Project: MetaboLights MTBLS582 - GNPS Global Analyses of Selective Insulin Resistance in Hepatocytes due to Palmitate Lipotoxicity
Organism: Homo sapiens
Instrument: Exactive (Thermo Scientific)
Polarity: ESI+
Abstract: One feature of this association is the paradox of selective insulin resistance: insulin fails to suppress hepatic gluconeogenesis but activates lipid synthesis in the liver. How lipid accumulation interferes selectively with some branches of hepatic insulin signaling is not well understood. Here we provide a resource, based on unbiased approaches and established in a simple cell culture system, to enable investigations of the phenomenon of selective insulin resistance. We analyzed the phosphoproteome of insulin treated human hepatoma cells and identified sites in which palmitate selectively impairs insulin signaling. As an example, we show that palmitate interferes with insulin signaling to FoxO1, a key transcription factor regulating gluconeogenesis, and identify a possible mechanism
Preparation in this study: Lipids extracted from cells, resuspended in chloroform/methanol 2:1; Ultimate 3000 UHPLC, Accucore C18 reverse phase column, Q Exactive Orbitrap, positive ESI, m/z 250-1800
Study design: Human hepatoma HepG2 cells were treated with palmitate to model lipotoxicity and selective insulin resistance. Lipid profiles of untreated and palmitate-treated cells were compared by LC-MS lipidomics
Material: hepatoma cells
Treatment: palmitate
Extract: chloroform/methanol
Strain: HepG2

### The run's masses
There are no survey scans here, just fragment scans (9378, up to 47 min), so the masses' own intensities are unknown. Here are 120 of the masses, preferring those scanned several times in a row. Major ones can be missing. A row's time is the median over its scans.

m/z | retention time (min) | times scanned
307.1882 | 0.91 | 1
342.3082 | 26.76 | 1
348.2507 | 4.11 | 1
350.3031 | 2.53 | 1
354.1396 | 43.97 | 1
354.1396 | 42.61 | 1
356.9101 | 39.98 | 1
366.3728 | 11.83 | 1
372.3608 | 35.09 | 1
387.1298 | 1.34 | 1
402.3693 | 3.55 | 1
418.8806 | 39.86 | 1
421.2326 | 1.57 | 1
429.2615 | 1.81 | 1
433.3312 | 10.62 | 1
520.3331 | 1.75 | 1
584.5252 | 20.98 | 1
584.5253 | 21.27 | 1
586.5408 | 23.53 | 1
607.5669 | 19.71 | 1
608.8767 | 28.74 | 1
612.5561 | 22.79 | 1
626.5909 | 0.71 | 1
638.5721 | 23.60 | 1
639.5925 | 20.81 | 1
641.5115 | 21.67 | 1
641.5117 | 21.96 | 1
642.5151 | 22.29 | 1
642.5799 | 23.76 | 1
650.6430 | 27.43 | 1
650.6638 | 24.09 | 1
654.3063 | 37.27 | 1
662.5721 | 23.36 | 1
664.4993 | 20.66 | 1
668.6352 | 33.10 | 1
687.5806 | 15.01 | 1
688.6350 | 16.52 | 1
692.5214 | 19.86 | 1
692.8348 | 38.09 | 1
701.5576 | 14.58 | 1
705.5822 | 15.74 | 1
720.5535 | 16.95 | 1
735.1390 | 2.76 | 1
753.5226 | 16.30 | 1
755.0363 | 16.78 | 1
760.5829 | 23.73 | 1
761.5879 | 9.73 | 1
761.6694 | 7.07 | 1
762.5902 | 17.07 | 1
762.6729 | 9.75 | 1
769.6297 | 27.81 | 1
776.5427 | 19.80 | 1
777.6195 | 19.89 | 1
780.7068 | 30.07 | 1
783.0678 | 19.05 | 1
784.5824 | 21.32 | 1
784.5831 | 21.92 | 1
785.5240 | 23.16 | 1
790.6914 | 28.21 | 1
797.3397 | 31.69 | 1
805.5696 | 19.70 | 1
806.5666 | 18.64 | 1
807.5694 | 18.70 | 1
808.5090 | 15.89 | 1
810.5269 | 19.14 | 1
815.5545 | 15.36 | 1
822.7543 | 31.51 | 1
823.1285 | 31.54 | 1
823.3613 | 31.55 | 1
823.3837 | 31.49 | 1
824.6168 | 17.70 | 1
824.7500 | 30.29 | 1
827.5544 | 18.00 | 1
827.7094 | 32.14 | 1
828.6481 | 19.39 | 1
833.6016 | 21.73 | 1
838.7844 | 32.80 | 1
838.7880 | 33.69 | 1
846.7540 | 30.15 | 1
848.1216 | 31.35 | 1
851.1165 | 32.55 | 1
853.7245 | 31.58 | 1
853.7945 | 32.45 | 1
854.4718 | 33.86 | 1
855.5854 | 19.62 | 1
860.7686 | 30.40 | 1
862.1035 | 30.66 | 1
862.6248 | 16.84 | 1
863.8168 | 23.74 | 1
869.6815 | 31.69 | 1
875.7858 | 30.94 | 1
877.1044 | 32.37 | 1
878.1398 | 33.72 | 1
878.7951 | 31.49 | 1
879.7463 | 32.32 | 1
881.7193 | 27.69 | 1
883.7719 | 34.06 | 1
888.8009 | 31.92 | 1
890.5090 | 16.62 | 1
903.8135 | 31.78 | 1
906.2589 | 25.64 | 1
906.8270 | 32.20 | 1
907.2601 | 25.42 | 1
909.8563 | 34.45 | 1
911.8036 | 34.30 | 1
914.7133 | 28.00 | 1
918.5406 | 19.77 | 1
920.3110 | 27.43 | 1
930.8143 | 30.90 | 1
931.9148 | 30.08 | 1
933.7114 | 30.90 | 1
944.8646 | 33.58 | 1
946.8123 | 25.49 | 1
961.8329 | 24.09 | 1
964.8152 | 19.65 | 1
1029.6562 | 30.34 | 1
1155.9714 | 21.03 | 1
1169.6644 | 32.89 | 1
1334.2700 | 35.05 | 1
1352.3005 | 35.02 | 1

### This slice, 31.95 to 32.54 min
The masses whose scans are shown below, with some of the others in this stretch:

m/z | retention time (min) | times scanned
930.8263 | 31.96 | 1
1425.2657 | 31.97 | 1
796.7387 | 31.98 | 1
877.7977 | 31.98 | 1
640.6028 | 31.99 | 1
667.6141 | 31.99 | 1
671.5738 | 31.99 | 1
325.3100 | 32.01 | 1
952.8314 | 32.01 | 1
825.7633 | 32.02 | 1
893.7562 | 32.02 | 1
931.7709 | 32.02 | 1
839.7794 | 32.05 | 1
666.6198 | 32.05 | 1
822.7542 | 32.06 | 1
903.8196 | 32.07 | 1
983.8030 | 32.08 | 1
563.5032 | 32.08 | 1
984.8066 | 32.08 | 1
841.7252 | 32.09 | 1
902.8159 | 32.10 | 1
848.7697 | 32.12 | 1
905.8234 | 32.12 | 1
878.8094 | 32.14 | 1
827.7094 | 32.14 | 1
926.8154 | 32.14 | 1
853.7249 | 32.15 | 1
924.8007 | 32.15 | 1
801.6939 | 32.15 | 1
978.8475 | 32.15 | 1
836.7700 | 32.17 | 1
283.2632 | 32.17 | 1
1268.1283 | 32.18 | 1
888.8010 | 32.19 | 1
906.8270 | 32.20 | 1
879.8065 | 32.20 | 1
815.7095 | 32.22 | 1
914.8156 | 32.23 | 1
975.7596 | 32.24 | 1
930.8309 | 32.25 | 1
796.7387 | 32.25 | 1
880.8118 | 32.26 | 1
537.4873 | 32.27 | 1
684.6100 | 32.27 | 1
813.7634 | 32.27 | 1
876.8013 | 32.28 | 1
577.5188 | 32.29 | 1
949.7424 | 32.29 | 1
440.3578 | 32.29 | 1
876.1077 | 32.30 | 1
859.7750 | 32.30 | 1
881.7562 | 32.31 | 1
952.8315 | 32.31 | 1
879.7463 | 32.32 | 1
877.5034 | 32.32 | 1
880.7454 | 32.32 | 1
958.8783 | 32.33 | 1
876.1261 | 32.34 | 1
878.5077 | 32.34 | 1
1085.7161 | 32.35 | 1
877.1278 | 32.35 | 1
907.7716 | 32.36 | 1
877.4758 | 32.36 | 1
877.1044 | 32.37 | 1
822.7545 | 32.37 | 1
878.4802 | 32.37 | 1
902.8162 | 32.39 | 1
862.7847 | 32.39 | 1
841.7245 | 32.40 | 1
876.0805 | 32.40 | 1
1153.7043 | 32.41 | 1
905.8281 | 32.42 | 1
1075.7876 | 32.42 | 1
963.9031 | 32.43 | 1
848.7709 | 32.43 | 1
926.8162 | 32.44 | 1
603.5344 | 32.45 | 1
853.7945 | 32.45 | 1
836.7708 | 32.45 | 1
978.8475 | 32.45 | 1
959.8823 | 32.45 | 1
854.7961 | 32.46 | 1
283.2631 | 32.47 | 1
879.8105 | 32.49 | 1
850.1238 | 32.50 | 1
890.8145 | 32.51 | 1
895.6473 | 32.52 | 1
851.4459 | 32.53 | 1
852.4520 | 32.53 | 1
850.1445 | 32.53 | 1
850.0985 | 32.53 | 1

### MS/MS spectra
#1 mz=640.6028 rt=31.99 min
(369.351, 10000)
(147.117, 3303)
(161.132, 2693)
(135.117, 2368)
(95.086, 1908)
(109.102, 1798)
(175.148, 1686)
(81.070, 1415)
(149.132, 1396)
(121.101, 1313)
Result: CE 16:1, C43H74O2, [M+NH4]+; cholesteryl ester by its class-specific fragments.
Fragment ions:
- 161.132 C12H17+
- 149.132 C11H17+
- 147.117 C11H15+
- 135.117 C10H15+
- 121.101 C9H13+
- 109.102 C8H13+
- 95.086 C7H11+
- 81.070 C6H9+

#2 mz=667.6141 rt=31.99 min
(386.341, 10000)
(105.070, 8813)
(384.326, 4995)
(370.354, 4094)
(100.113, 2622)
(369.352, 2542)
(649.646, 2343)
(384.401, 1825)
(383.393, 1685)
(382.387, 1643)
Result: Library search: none. Formula: undetermined. Fragments with one fitting formula: 105.070 C8H9+, 100.113 C6H14N+.

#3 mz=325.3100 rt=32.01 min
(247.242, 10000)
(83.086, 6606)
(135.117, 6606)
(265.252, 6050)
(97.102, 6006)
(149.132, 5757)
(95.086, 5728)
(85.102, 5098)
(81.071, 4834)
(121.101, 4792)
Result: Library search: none. Formula: undetermined. Fragments with one fitting formula: 121.101 C9H13+, 97.102 C7H13+, 95.086 C7H11+, 85.102 C6H13+, 83.086 C6H11+, 81.071 C6H9+.

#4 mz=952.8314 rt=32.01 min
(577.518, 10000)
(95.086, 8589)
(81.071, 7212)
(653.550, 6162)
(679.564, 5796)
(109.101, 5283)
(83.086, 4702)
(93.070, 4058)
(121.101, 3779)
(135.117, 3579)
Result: Ion formula C61H110NO6+; adduct and structure open. Estimated probability 1.00.
Fragment ions:
- 135.117 C10H15+
- 121.101 C9H13+
- 109.101 C8H13+
- 95.086 C7H11+
- 93.070 C7H9+
- 83.086 C6H11+
- 81.071 C6H9+

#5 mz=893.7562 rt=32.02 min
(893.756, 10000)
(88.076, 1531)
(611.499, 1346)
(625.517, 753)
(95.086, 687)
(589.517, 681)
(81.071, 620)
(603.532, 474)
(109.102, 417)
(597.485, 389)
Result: Ion formula C56H102NaO6+; adduct and structure open. A better scan would help confirm this.

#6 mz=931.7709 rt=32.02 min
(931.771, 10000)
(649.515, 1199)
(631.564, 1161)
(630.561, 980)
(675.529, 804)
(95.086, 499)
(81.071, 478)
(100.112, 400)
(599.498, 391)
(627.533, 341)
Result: Ion formula C59H104NaO6+; adduct and structure open. Another ion of the same compound would help confirm this.

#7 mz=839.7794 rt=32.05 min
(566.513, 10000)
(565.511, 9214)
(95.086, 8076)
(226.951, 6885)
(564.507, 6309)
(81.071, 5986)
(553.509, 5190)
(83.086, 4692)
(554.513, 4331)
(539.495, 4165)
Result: Ion formula probably C51H103N2O6+. Another ion of the same compound would help confirm this. Estimated probability 0.88.
Fragment ions:
- 95.086 C7H11+
- 83.086 C6H11+
- 81.071 C6H9+

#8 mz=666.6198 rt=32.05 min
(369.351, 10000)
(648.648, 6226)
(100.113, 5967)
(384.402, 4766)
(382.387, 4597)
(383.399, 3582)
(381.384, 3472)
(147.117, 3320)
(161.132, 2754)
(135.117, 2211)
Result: Ion formula probably C45H80NO2+.

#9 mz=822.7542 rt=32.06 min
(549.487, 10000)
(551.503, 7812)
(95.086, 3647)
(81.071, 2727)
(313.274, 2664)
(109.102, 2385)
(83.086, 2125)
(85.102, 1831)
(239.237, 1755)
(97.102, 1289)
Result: Level 3: TG 48:1 | C51H96O6 | [M+NH4]+.
Fragment ions:
- 313.274 C19H37O3+
- 109.102 C8H13+
- 97.102 C7H13+
- 95.086 C7H11+
- 85.102 C6H13+
- 83.086 C6H11+
- 81.071 C6H9+

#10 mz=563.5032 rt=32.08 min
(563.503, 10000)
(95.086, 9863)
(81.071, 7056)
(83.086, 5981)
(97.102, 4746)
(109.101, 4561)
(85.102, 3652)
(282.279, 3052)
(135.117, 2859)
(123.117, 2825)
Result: Ion formula C36H67O4+; adduct and structure open. Estimated probability 0.99. Likely class: Glycerolipids.
Fragment ions:
- 563.503 C36H67O4+ precursor
- 135.117 C10H15+
- 123.117 C9H15+
- 109.101 C8H13+
- 97.102 C7H13+
- 95.086 C7H11+
- 85.102 C6H13+
- 83.086 C6H11+
- 81.071 C6H9+

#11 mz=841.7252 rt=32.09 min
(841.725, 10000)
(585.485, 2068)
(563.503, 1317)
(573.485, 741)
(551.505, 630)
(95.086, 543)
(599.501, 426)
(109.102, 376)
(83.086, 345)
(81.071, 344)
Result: Ion formula C52H98NaO6+; adduct and structure open. Estimated probability 0.96. Likely class: Glycerolipids.
Fragment ions:
- 841.725 C52H98NaO6+ precursor
- 599.501 C37H68NaO4+
- 563.503 C34H68NaO4+
- 109.102 C8H13+
- 95.086 C7H11+
- 83.086 C6H11+
- 81.071 C6H9+

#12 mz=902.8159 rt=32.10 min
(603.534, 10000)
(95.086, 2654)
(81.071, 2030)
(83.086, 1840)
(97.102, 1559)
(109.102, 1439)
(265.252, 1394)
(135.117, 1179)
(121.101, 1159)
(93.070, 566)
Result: triacylglycerol; TG 54:3; C57H104O6; [M+NH4]+.
Fragment ions:
- 135.117 C10H15+
- 121.101 C9H13+
- 109.102 C8H13+
- 97.102 C7H13+
- 95.086 C7H11+
- 93.070 C7H9+
- 83.086 C6H11+
- 81.071 C6H9+

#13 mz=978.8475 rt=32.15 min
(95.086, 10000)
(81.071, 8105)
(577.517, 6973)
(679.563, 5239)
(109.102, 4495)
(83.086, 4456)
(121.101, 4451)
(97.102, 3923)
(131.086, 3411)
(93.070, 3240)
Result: Ion C63H112NO6+, likely [M+NH4]+ of C63H108O6; structure open. Estimated probability 0.97. Likely class: Glycerolipids.
Fragment ions:
- 131.086 C10H11+
- 121.101 C9H13+
- 109.102 C8H13+
- 97.102 C7H13+
- 95.086 C7H11+
- 93.070 C7H9+
- 83.086 C6H11+
- 81.071 C6H9+

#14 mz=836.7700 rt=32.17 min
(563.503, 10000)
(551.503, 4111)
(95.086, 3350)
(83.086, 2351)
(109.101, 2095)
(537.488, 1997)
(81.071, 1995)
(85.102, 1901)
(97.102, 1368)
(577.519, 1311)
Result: Lipid: TG 49:1 (C52H98O6, [M+NH4]+).
Fragment ions:
- 109.101 C8H13+
- 97.102 C7H13+
- 95.086 C7H11+
- 85.102 C6H13+
- 83.086 C6H11+
- 81.071 C6H9+

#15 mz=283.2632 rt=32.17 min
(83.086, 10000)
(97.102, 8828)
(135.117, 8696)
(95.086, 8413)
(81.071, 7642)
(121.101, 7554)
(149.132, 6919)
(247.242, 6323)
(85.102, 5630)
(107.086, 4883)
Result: Ion formula C18H35O2+; adduct and structure open. Estimated probability 1.00.
Fragment ions:
- 149.132 C11H17+
- 135.117 C10H15+
- 121.101 C9H13+
- 107.086 C8H11+
- 97.102 C7H13+
- 95.086 C7H11+
- 85.102 C6H13+
- 83.086 C6H11+
- 81.071 C6H9+

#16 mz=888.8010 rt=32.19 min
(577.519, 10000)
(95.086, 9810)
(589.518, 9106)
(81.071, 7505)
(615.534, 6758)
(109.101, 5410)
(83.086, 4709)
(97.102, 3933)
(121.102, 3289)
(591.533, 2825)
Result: Level 3: TG 53:3 | C56H102O6 | [M+NH4]+. Only the total of carbons and double bonds is known.
Fragment ions:
- 121.102 C9H13+
- 109.101 C8H13+
- 97.102 C7H13+
- 95.086 C7H11+
- 83.086 C6H11+
- 81.071 C6H9+

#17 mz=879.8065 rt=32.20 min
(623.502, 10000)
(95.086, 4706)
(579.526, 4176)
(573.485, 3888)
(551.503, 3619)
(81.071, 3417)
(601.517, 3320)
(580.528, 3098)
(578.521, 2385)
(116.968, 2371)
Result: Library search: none. Formula: undetermined. Fragments with one fitting formula: 95.086 C7H11+, 81.071 C6H9+.

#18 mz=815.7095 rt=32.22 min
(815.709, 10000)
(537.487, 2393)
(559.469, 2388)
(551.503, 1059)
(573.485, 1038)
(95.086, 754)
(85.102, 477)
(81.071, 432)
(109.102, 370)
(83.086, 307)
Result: Ion formula probably C50H96NaO6+.
Fragment ions:
- 815.709 C50H96NaO6+ precursor
- 551.503 C33H68NaO4+
- 537.487 C32H66NaO4+
- 109.102 C8H13+
- 95.086 C7H11+
- 85.102 C6H13+
- 83.086 C6H11+
- 81.071 C6H9+

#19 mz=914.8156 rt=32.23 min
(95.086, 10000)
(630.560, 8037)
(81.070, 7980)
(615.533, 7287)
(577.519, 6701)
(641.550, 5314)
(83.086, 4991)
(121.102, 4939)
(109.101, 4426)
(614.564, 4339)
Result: [M+NH4]+ of TG 55:4, C58H104O6 (rule-based lipid annotation).
Fragment ions:
- 630.560 C41H74O4+•
- 614.564 C41H74O3+•
- 121.102 C9H13+
- 109.101 C8H13+
- 95.086 C7H11+
- 83.086 C6H11+
- 81.070 C6H9+

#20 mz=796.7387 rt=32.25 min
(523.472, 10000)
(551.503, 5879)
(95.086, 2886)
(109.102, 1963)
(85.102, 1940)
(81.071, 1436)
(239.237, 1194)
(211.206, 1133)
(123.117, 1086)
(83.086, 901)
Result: Level 3: TG 46:0 | C49H94O6 | [M+NH4]+.
Fragment ions:
- 523.472 C33H63O4+
- 211.206 C14H27O+
- 123.117 C9H15+
- 109.102 C8H13+
- 95.086 C7H11+
- 85.102 C6H13+
- 83.086 C6H11+
- 81.071 C6H9+

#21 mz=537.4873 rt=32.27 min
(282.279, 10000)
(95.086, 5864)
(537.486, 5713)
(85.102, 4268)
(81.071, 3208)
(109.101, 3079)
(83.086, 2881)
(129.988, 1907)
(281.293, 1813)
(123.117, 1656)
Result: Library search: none. Formula: undetermined. Fragments with one fitting formula: 123.117 C9H15+, 109.101 C8H13+, 95.086 C7H11+, 85.102 C6H13+, 83.086 C6H11+, 81.071 C6H9+.

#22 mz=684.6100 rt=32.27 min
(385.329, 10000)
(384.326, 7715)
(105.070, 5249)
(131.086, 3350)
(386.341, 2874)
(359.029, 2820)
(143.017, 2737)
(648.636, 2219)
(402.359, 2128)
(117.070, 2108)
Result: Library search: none. Formula: undetermined. Mass differences fit HCl to 648.636. Fragments with one fitting formula: 131.086 C10H11+, 117.070 C9H9+, 105.070 C8H9+.

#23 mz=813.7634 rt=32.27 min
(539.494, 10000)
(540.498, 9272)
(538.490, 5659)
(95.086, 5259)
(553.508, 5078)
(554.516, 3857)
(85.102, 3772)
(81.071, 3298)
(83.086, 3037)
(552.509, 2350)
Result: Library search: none. Formula: undetermined. Fragments with one fitting formula: 95.086 C7H11+, 85.102 C6H13+, 83.086 C6H11+, 81.071 C6H9+.

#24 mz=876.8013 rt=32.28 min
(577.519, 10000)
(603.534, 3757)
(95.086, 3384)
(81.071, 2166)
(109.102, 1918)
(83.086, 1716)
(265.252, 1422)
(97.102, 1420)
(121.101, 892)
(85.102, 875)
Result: [M+NH4]+ of TG 52:2, C55H102O6 (rule-based lipid annotation).
Fragment ions:
- 121.101 C9H13+
- 109.102 C8H13+
- 97.102 C7H13+
- 95.086 C7H11+
- 85.102 C6H13+
- 83.086 C6H11+
- 81.071 C6H9+

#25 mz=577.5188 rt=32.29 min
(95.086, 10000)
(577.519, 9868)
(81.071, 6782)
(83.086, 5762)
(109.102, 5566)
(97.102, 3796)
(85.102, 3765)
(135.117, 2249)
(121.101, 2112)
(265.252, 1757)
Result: Ion formula C37H69O4+; adduct and structure open. Estimated probability 1.00. Likely class: Glycerolipids.
Fragment ions:
- 577.519 C37H69O4+ precursor
- 135.117 C10H15+
- 121.101 C9H13+
- 109.102 C8H13+
- 97.102 C7H13+
- 95.086 C7H11+
- 85.102 C6H13+
- 83.086 C6H11+
- 81.071 C6H9+

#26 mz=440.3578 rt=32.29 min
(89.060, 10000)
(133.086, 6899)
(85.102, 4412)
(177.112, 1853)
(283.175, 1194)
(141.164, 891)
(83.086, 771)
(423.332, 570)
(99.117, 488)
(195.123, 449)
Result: Ion C22H50NO7+, likely [M+NH4]+ of C22H46O7; structure open. Estimated probability 0.99.
Chance of each structure for C22H46O7 [M+NH4]+:
- CCCCCCCCCCOCCOCCOCCOCCOCCOCCO, p=0.45
- CC(C)CCCCCCCOCCOCCOCCOCCOCCOCCO, p=0.06
- not listed, p=0.49
Fragment ions:
- 423.332 C22H47O7+
- 195.123 C8H19O5+
- 177.112 C8H17O4+
- 141.164 C10H21+
- 133.086 C6H13O3+
- 99.117 C7H15+
- 89.060 C4H9O2+
- 85.102 C6H13+
- 83.086 C6H11+

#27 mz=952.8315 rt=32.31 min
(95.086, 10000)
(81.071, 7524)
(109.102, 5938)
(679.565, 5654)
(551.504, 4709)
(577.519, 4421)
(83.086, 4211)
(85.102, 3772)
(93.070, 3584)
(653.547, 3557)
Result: Lipid: TG 58:6 (C61H106O6, [M+NH4]+).
Fragment ions:
- 551.504 C35H67O4+
- 109.102 C8H13+
- 95.086 C7H11+
- 93.070 C7H9+
- 85.102 C6H13+
- 83.086 C6H11+
- 81.071 C6H9+

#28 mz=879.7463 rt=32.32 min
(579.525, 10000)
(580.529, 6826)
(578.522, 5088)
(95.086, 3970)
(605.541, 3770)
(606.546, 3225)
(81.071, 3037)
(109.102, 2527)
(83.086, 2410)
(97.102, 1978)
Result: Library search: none. Formula: undetermined. Fragments with one fitting formula: 109.102 C8H13+, 97.102 C7H13+, 95.086 C7H11+, 83.086 C6H11+, 81.071 C6H9+.

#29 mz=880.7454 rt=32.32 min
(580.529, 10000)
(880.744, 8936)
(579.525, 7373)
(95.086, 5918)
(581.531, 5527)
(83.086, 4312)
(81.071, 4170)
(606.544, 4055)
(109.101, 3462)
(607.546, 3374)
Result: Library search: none. Formula: undetermined. Fragments with one fitting formula: 109.101 C8H13+, 95.086 C7H11+, 83.086 C6H11+, 81.071 C6H9+.

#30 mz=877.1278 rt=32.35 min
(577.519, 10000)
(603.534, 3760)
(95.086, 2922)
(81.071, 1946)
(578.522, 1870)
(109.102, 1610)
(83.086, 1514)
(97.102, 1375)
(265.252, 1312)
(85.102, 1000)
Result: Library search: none. Formula: undetermined. Fragments with one fitting formula: 109.102 C8H13+, 97.102 C7H13+, 95.086 C7H11+, 85.102 C6H13+, 83.086 C6H11+, 81.071 C6H9+.

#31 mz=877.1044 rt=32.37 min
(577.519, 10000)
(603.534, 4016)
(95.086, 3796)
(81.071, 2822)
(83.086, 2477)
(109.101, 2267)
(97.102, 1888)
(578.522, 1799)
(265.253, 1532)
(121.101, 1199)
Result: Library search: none. Formula: undetermined. Fragments with one fitting formula: 121.101 C9H13+, 109.101 C8H13+, 97.102 C7H13+, 95.086 C7H11+, 83.086 C6H11+, 81.071 C6H9+.

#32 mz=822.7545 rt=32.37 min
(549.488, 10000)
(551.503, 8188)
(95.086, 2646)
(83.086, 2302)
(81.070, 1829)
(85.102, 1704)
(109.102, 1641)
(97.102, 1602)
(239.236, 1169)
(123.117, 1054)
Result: Level 3: TG 48:1 | C51H96O6 | [M+NH4]+. Only the total of carbons and double bonds is known.
Fragment ions:
- 123.117 C9H15+
- 109.102 C8H13+
- 97.102 C7H13+
- 95.086 C7H11+
- 85.102 C6H13+
- 83.086 C6H11+
- 81.070 C6H9+

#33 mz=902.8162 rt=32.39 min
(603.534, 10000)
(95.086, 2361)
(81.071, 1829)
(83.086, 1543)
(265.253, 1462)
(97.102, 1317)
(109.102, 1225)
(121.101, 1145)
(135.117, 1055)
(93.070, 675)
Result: Lipid: TG 54:3 (C57H104O6, [M+NH4]+).
Fragment ions:
- 135.117 C10H15+
- 121.101 C9H13+
- 109.102 C8H13+
- 97.102 C7H13+
- 95.086 C7H11+
- 93.070 C7H9+
- 83.086 C6H11+
- 81.071 C6H9+

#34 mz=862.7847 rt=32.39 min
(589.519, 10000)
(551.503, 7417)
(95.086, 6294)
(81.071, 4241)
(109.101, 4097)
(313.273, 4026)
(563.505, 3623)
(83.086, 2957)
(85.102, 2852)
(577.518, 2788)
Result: Level 3: TG 51:2 | C54H100O6 | [M+NH4]+.
Fragment ions:
- 563.505 C36H67O4+
- 109.101 C8H13+
- 95.086 C7H11+
- 85.102 C6H13+
- 83.086 C6H11+
- 81.071 C6H9+

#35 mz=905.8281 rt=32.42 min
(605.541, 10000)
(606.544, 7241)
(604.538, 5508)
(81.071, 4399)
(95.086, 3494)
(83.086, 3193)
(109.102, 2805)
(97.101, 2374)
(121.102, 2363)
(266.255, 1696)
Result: Ion formula C56H109N2O6+; adduct and structure open. Another ion of the same compound would help confirm this. Estimated probability 0.92.
Fragment ions:
- 605.541 C38H71NO4+•
- 121.102 C9H13+
- 109.102 C8H13+
- 97.101 C7H13+
- 95.086 C7H11+
- 83.086 C6H11+
- 81.071 C6H9+

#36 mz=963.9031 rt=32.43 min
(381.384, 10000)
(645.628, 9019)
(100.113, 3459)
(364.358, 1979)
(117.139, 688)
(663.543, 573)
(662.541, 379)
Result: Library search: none. Formula: undetermined. Fragments with one fitting formula: 117.139 C6H17N2+, 100.113 C6H14N+.

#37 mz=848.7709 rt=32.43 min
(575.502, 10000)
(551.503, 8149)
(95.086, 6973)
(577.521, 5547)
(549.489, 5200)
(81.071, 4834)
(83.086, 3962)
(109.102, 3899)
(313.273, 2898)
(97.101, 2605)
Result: triacylglycerol; TG 50:2; C53H98O6; [M+NH4]+.
Fragment ions:
- 577.521 C37H69O4+
- 549.489 C35H65O4+
- 109.102 C8H13+
- 97.101 C7H13+
- 95.086 C7H11+
- 83.086 C6H11+
- 81.071 C6H9+

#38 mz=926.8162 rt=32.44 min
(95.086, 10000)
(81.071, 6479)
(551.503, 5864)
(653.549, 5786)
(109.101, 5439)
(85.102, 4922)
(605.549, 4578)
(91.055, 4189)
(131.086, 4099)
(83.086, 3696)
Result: Level 3: TG 56:5 | C59H104O6 | [M+NH4]+.
Fragment ions:
- 131.086 C10H11+
- 109.101 C8H13+
- 95.086 C7H11+
- 91.055 C7H7+
- 85.102 C6H13+
- 83.086 C6H11+
- 81.071 C6H9+

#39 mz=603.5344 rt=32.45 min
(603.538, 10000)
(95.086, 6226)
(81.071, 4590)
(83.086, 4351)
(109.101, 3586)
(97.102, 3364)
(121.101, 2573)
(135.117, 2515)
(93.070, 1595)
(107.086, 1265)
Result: Ion formula C39H71O4+; adduct and structure open. Estimated probability 1.00. Likely class: Glycerolipids.
Fragment ions:
- 603.538 C39H71O4+ precursor
- 135.117 C10H15+
- 121.101 C9H13+
- 109.101 C8H13+
- 107.086 C8H11+
- 97.102 C7H13+
- 95.086 C7H11+
- 93.070 C7H9+
- 83.086 C6H11+
- 81.071 C6H9+

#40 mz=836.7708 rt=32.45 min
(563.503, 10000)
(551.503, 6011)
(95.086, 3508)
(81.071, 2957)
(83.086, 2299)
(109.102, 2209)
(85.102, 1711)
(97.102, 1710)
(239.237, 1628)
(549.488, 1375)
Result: Level 3: TG 49:1 | C52H98O6 | [M+NH4]+.
Fragment ions:
- 549.488 C35H65O4+
- 239.237 C16H31O+
- 109.102 C8H13+
- 97.102 C7H13+
- 95.086 C7H11+
- 85.102 C6H13+
- 83.086 C6H11+
- 81.071 C6H9+

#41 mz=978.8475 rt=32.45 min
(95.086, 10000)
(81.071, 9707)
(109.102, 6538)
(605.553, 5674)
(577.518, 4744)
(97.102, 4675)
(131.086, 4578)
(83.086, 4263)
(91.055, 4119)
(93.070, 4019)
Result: Ion formula C63H112NO6+; adduct and structure open. Estimated probability 1.00. Likely class: Glycerolipids.
Fragment ions:
- 605.553 C39H73O4+
- 131.086 C10H11+
- 109.102 C8H13+
- 97.102 C7H13+
- 95.086 C7H11+
- 93.070 C7H9+
- 91.055 C7H7+
- 83.086 C6H11+
- 81.071 C6H9+

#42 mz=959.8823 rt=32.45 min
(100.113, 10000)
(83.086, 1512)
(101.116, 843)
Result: Ion formula probably C61H116NO6+. The selected precursor is its M+1 isotope peak. Estimated probability 0.70.

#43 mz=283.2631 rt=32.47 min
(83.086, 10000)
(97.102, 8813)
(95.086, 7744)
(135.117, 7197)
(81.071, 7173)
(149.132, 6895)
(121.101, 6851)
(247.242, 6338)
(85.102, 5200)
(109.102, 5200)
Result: Ion formula C18H35O2+; adduct and structure open. Estimated probability 1.00.
Fragment ions:
- 149.132 C11H17+
- 135.117 C10H15+
- 121.101 C9H13+
- 109.102 C8H13+
- 97.102 C7H13+
- 95.086 C7H11+
- 85.102 C6H13+
- 83.086 C6H11+
- 81.071 C6H9+

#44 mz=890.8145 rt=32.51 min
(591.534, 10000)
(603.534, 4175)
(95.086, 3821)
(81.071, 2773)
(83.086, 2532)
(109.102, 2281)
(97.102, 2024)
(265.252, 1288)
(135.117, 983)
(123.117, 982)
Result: Lipid: TG 53:2 (C56H104O6, [M+NH4]+).
Fragment ions:
- 135.117 C10H15+
- 123.117 C9H15+
- 109.102 C8H13+
- 97.102 C7H13+
- 95.086 C7H11+
- 83.086 C6H11+
- 81.071 C6H9+

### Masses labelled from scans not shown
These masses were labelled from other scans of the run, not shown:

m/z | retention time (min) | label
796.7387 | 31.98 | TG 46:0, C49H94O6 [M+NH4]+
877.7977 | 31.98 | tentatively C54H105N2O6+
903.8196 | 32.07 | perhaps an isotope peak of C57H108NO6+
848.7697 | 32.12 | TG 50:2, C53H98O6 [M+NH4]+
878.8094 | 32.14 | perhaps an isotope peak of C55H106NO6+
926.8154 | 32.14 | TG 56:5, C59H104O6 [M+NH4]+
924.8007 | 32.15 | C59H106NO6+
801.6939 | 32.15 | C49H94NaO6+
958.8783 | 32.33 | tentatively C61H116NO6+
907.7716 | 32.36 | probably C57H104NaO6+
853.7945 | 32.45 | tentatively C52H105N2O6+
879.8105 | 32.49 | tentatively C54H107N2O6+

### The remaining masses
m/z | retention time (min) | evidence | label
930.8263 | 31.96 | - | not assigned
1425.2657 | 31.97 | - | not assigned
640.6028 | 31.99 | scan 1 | CE 16:1, C43H74O2 [M+NH4]+
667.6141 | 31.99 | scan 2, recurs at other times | not assigned (perhaps background, or a peak's tail)
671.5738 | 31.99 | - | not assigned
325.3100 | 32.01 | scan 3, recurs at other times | not assigned (perhaps background, or a peak's tail)
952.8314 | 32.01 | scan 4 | C61H110NO6+
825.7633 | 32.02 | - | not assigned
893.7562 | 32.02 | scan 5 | probably C56H102NaO6+
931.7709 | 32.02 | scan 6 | probably C59H104NaO6+
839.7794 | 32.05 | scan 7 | tentatively C51H103N2O6+
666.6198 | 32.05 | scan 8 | tentatively C45H80NO2+
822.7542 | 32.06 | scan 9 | TG 48:1, C51H96O6 [M+NH4]+
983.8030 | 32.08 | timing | probably [M+Na]+ of the molecule that gives 978.8475 (C63H108O6)
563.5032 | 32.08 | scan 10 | C36H67O4+
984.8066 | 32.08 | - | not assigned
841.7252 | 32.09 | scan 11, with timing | probably [M+Na]+ of the molecule that gives 836.7700 (TG 49:1)
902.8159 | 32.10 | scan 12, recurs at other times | TG 54:3, C57H104O6 [M+NH4]+ (perhaps background, or a peak's tail)
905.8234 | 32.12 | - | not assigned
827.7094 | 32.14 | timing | probably [M+Na]+ of the molecule that gives 822.7542 (TG 48:1)
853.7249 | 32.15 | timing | probably [M+Na]+ of the molecule that gives 848.7697 (TG 50:2)
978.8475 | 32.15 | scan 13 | probably C63H108O6 [M+NH4]+
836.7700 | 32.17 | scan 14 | TG 49:1, C52H98O6 [M+NH4]+
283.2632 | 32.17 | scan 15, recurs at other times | C18H35O2+ (perhaps background, or a peak's tail)
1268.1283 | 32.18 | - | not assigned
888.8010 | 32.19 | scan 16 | TG 53:3, C56H102O6 [M+NH4]+
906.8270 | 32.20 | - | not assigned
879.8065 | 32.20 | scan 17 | not assigned
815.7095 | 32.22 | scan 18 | tentatively C50H96NaO6+
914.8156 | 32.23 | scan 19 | TG 55:4, C58H104O6 [M+NH4]+
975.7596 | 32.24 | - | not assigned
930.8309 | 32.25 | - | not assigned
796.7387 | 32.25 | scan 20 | TG 46:0, C49H94O6 [M+NH4]+
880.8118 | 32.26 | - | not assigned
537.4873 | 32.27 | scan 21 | not assigned
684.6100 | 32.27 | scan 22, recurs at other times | not assigned (perhaps background, or a peak's tail)
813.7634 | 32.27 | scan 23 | not assigned
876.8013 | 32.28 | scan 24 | TG 52:2, C55H102O6 [M+NH4]+
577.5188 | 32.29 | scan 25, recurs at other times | C37H69O4+ (perhaps background, or a peak's tail)
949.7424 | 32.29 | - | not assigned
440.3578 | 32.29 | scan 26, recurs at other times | probably C22H46O7 [M+NH4]+ (perhaps background, or a peak's tail)
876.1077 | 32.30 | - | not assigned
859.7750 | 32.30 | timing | probably [M+H]+ of the molecule that gives 876.8013 (TG 52:2)
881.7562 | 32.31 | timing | probably [M+Na]+ of the molecule that gives 876.8013 (TG 52:2)
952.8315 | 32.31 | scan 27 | TG 58:6, C61H106O6 [M+NH4]+
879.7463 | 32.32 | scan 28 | not assigned
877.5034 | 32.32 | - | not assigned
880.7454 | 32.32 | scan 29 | not assigned
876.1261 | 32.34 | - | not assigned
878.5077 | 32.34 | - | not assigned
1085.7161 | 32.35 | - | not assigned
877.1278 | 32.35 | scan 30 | not assigned
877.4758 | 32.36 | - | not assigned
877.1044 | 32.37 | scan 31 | not assigned
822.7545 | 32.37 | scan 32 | TG 48:1, C51H96O6 [M+NH4]+
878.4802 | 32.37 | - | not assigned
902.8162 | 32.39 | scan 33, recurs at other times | TG 54:3, C57H104O6 [M+NH4]+ (perhaps background, or a peak's tail)
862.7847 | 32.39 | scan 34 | TG 51:2, C54H100O6 [M+NH4]+
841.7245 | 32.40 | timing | probably [M+Na]+ of the molecule that gives 836.7708 (TG 49:1)
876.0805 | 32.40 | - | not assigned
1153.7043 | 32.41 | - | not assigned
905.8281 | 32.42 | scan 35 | probably C56H109N2O6+
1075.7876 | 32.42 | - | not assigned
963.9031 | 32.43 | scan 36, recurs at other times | not assigned (perhaps background, or a peak's tail)
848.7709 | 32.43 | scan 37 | TG 50:2, C53H98O6 [M+NH4]+
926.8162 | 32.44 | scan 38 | TG 56:5, C59H104O6 [M+NH4]+
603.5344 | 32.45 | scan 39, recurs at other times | C39H71O4+ (perhaps background, or a peak's tail)
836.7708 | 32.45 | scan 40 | TG 49:1, C52H98O6 [M+NH4]+
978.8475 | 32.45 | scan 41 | C63H112NO6+
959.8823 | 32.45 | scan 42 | perhaps an isotope peak of C61H116NO6+
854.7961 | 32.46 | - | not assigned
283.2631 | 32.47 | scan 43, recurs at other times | C18H35O2+ (perhaps background, or a peak's tail)
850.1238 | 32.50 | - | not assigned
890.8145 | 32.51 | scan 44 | TG 53:2, C56H104O6 [M+NH4]+
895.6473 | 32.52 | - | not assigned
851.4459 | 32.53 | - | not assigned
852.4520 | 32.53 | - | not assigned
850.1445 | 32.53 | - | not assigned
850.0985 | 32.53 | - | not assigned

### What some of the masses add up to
- At 32.06 min, 2 masses probably come from one molecule, TG 48:1 (C51H96O6): 822.7542 [M+NH4]+ and 827.7094 [M+Na]+.
- At 32.12 min, 2 masses probably come from one molecule, TG 50:2 (C53H98O6): 848.7697 [M+NH4]+ and 853.7249 [M+Na]+.
- At 32.15 min, 2 masses probably come from one molecule, C63H108O6: 978.8475 [M+NH4]+ and 983.8030 [M+Na]+.
- At 32.17 min, 2 masses probably come from one molecule, TG 49:1 (C52H98O6): 836.7700 [M+NH4]+ and 841.7252 [M+Na]+.
- At 32.28 min, 3 masses probably come from one molecule, TG 52:2 (C55H102O6): 876.8013 [M+NH4]+, 859.7750 [M+H]+ and 881.7562 [M+Na]+.
- At 32.45 min, 2 masses probably come from one molecule, TG 49:1 (C52H98O6): 836.7708 [M+NH4]+ and 841.7245 [M+Na]+.